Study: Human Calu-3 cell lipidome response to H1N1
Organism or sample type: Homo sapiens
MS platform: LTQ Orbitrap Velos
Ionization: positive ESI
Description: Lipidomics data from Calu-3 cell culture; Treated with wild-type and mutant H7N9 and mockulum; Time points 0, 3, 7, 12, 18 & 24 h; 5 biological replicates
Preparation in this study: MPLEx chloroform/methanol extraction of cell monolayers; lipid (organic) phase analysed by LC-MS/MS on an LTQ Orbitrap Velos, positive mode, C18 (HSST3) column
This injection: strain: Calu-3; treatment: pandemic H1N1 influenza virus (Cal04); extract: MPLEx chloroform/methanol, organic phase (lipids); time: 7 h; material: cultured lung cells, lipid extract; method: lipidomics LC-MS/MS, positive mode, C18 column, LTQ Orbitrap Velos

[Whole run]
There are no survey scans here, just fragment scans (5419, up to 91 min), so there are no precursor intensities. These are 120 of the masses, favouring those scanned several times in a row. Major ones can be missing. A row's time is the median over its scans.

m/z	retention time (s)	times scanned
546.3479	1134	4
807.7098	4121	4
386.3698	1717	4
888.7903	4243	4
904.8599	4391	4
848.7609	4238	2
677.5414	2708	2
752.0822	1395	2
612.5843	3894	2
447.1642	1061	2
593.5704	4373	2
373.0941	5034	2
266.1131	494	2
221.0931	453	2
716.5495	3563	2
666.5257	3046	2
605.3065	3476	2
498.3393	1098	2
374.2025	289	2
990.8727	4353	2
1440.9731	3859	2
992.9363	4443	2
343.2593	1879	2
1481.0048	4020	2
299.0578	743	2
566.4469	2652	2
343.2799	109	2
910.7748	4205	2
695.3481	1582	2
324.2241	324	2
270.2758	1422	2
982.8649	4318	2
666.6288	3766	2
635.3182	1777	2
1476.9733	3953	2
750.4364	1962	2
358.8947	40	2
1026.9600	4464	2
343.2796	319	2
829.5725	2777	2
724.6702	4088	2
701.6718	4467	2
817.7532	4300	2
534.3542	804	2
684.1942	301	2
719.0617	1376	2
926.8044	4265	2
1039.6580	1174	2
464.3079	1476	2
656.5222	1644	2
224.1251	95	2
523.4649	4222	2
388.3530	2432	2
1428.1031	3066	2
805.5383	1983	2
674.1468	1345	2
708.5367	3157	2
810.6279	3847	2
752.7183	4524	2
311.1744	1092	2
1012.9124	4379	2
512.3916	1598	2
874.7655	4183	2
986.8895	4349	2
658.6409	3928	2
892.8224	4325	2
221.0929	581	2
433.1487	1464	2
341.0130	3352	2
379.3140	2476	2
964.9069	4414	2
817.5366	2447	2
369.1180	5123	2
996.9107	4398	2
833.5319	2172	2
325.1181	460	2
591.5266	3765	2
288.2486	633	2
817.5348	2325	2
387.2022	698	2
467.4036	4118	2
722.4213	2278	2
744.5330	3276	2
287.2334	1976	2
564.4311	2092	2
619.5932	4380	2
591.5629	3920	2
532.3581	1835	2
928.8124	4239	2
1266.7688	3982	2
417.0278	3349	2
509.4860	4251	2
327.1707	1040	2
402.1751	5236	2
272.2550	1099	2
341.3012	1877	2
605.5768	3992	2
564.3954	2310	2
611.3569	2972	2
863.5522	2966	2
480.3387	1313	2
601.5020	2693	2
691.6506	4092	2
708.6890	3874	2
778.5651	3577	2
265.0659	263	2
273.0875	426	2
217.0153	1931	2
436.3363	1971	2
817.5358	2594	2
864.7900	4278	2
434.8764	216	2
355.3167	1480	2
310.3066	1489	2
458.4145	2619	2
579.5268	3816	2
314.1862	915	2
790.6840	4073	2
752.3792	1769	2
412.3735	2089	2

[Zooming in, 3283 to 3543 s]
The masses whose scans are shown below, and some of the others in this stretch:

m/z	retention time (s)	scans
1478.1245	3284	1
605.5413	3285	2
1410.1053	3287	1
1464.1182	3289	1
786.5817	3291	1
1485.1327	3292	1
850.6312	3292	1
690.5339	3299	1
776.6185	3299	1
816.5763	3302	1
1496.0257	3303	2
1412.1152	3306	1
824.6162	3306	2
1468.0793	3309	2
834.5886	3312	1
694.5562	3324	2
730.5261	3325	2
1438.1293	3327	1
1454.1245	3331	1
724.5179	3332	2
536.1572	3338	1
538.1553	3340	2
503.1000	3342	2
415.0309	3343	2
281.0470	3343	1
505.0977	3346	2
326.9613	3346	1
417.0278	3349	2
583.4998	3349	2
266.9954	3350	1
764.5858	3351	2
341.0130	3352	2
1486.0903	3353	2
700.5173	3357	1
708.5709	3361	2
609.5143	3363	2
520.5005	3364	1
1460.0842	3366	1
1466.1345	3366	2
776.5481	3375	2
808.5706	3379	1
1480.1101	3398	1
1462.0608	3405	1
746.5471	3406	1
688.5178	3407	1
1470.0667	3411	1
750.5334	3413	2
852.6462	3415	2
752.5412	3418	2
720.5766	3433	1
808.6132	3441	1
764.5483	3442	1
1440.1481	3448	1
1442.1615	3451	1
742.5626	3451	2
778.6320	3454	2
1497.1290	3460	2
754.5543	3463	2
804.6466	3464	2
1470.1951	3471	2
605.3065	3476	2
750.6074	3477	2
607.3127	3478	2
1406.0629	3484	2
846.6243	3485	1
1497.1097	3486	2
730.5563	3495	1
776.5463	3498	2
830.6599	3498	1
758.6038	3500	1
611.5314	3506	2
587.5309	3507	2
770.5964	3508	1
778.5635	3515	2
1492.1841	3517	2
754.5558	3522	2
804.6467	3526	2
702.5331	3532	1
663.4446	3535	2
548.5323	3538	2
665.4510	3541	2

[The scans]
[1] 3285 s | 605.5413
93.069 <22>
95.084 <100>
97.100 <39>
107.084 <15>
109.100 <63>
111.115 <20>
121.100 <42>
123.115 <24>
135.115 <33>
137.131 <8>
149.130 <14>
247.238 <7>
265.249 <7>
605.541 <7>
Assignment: Tentative composition C39H71O4+. What was isolated is the M+2 isotope of that ion.

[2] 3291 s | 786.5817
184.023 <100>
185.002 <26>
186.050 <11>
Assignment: Tentative composition C44H83NO8P+. What was isolated is the M+2 isotope of that ion.

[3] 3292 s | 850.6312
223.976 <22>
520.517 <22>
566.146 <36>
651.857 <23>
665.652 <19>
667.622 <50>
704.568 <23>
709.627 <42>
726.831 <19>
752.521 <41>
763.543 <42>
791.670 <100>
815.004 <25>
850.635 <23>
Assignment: Tentative composition C49H89NO8P+. A better scan would help confirm this.

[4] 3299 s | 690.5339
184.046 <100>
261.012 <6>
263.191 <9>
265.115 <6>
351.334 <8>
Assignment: Tentative composition C38H75NO7P+. What was isolated is the M+2 isotope of that ion.

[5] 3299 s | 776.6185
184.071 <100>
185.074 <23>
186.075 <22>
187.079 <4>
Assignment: Tentative composition C43H87NO8P+. A better scan would help confirm this.

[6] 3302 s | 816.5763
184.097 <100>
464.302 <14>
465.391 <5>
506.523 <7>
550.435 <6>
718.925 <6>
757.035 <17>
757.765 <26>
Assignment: Tentatively the lipid PC 36:3;O2 (C44H82NO10P, [M+H]+). A better scan would help confirm this. (p = 0.66)

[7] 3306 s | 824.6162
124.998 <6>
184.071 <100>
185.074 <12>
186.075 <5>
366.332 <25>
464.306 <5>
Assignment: Tentative composition C47H87NO8P+. A better scan would help confirm this.

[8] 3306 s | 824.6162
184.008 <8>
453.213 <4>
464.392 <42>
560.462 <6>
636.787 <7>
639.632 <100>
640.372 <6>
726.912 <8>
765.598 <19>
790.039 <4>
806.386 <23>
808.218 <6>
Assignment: Tentative composition C47H87NO8P+. A better scan would help confirm this. (p = 0.73)

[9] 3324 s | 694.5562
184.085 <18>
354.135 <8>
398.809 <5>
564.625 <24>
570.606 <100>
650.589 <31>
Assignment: Likely inorganic or metal-containing ion. (p = 0.65)

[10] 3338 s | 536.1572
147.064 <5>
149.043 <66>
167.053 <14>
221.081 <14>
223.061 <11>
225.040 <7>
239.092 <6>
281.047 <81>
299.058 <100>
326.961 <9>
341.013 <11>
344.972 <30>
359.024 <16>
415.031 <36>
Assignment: Likely siloxane background ion. (p = 0.95)

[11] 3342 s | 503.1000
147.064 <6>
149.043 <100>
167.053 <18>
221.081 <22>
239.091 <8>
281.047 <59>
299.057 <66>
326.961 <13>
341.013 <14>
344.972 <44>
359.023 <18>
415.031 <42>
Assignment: Likely siloxane background ion. (p = 0.95)

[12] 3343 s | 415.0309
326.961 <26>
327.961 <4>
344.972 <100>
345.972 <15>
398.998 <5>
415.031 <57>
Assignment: Likely inorganic or metal-containing ion. (p = 0.80)

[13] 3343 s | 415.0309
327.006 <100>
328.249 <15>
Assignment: Likely inorganic or metal-containing ion. A better scan would help confirm this. (p = 0.78)

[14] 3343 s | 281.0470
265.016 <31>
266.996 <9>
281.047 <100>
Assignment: Candidate ion formulas, none certain: C16H10ClN2O+, score 0.17. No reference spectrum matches.

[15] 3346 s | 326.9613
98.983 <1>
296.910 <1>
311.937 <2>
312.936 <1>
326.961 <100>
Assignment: Likely inorganic or metal-containing ion. (p = 0.80)

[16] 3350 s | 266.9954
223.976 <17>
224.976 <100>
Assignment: Likely inorganic or metal-containing ion. A better scan would help confirm this. (p = 0.78)

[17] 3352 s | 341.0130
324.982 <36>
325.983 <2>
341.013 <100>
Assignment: Candidate ion formulas, none certain: C7H10N4O10P+, score 0.14. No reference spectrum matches.

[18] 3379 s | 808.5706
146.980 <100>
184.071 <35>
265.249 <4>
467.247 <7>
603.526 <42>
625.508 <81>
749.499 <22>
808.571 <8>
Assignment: Precursor loses C3H9N to 749.499. Tentative composition C42H83NO11P+. This spectrum alone may not be enough to confirm it. (p = 0.58).
Possible structures for C42H82NO11P [M+H]+ (probability): CCCCCCCCCCCCCCCC(=O)OCC(COP(=O)([O-])OCC[N+](C)(C)C)OC(=O)CCCCCCCC1OOC(CCCCCCCC)O1 (18%); other (82%)

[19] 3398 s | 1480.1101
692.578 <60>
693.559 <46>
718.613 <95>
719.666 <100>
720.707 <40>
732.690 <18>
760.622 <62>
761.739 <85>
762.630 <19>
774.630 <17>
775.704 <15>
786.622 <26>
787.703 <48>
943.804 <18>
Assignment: Tentative composition C84H157N2O14P2+. This ion alone may not settle the call. Some main peaks are unassigned, so the spectrum may be mixed.

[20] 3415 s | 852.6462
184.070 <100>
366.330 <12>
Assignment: Tentative composition C49H91NO8P+.

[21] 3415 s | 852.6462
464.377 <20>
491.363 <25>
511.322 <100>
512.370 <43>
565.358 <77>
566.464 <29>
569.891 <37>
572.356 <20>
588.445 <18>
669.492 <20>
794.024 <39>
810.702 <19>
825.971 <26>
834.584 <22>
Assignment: Tentative composition C49H91NO8P+. A better scan would help confirm this.

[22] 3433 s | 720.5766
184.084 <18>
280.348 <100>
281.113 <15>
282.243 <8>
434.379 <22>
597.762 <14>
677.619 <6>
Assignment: Tentative composition C43H78NO7+. A better scan would help confirm this. Some main peaks are unassigned, so the spectrum may be mixed.

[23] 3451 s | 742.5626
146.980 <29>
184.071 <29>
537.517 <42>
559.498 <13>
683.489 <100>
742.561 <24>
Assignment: Precursor loses C3H9N to 683.489. Tentative composition C43H77NNaO7+. This ion alone may not settle the call. (p = 0.60)

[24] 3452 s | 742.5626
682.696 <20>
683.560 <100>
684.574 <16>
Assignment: Tentative composition C43H77NNaO7+. This ion alone may not settle the call. (p = 0.68)

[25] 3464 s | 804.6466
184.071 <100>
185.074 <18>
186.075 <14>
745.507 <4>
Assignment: Composition C45H91NO8P+; not identified further.

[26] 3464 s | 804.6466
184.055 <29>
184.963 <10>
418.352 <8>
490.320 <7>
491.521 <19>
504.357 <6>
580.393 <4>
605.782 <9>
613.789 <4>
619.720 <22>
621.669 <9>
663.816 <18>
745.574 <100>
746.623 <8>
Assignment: Precursor loses C3H9N to 745.574. Composition C45H91NO8P+; not identified further. (p = 0.90) Class: Glycerophospholipids. A better scan would help confirm this.

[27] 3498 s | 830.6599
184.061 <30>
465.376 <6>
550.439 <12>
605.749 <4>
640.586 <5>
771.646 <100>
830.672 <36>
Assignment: Tentatively the lipid PC 39:1 (C47H92NO8P, [M+H]+). A better scan would help confirm this. (p = 0.68)

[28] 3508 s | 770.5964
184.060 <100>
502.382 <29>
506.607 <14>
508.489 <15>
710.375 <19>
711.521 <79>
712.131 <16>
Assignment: Precursor loses C3H9N to 711.521. Tentative composition C42H84NNaO7P+. What was isolated is the M+2 isotope of that ion. (p = 0.53)

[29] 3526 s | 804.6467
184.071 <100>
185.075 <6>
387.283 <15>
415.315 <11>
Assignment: Tentative composition C45H91NO8P+.

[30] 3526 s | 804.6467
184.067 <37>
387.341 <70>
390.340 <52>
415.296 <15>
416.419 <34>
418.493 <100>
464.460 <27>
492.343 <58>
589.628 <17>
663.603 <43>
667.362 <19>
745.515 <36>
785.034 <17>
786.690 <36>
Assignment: Tentative composition C45H91NO8P+. A better scan would help confirm this.

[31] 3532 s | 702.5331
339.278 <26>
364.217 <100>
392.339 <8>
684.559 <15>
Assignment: Candidate ion formulas, none certain: C42H72NO7+, score 0.13. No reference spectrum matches.

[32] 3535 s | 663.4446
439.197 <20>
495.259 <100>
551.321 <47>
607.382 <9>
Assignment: Candidate ion formulas, none certain: C38H63O9+, score 0.20. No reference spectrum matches.

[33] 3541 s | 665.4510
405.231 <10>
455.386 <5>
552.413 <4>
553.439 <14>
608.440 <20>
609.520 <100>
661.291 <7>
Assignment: Tentative composition C42H64O4P+. What was isolated is the M+2 isotope of that ion.

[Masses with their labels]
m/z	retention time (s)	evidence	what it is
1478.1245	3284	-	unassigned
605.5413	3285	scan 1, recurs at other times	perhaps an isotope peak of C39H71O4+ (perhaps background, or a peak's tail)
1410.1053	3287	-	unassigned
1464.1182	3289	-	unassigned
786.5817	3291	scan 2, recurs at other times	perhaps an isotope peak of C44H83NO8P+ (perhaps background, or a peak's tail)
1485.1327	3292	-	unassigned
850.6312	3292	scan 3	tentatively C49H89NO8P+
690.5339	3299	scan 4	perhaps an isotope peak of C38H75NO7P+
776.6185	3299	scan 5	tentatively C43H87NO8P+
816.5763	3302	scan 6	tentatively PC 36:3;O2, C44H82NO10P [M+H]+
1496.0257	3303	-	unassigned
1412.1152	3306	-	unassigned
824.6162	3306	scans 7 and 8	tentatively C47H87NO8P+
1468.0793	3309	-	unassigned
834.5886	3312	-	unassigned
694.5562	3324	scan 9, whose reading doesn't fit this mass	unassigned
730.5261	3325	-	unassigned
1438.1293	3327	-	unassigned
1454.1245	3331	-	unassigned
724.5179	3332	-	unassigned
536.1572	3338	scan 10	probably a siloxane background ion
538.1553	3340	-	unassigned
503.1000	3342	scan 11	probably a siloxane background ion
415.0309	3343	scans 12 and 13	probably an inorganic or metal-containing ion
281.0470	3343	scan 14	unassigned
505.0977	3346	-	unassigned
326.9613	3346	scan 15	probably an inorganic or metal-containing ion
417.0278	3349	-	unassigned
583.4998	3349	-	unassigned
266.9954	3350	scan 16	probably an inorganic or metal-containing ion
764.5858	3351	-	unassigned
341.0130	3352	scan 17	unassigned
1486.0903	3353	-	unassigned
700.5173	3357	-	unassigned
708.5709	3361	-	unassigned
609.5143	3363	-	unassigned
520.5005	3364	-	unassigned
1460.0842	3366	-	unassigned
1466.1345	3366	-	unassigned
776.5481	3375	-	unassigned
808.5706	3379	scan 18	tentatively C42H83NO11P+
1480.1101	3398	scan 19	tentatively C84H157N2O14P2+ (the spectrum may be mixed)
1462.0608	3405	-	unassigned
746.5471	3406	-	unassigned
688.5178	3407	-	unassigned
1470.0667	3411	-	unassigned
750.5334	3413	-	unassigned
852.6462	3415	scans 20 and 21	tentatively C49H91NO8P+
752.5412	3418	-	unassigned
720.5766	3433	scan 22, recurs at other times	tentatively C43H78NO7+ (the spectrum may be mixed) (perhaps background, or a peak's tail)
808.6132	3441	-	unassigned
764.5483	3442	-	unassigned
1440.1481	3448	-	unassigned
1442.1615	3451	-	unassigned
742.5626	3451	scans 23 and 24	tentatively C43H77NNaO7+
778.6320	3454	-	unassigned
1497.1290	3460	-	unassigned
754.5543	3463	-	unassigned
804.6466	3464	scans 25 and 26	probably C45H91NO8P+
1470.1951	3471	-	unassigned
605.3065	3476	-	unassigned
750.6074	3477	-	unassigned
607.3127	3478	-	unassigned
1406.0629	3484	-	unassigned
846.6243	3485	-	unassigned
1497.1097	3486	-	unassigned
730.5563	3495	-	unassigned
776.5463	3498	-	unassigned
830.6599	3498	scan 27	tentatively PC 39:1, C47H92NO8P [M+H]+
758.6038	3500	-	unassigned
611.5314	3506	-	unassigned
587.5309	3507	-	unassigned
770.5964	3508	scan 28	perhaps an isotope peak of C42H84NNaO7P+
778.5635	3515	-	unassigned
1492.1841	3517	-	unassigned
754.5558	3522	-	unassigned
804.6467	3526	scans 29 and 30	tentatively C45H91NO8P+
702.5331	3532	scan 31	unassigned
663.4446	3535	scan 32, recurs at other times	unassigned (perhaps background, or a peak's tail)
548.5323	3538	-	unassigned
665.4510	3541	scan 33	perhaps an isotope peak of C42H64O4P+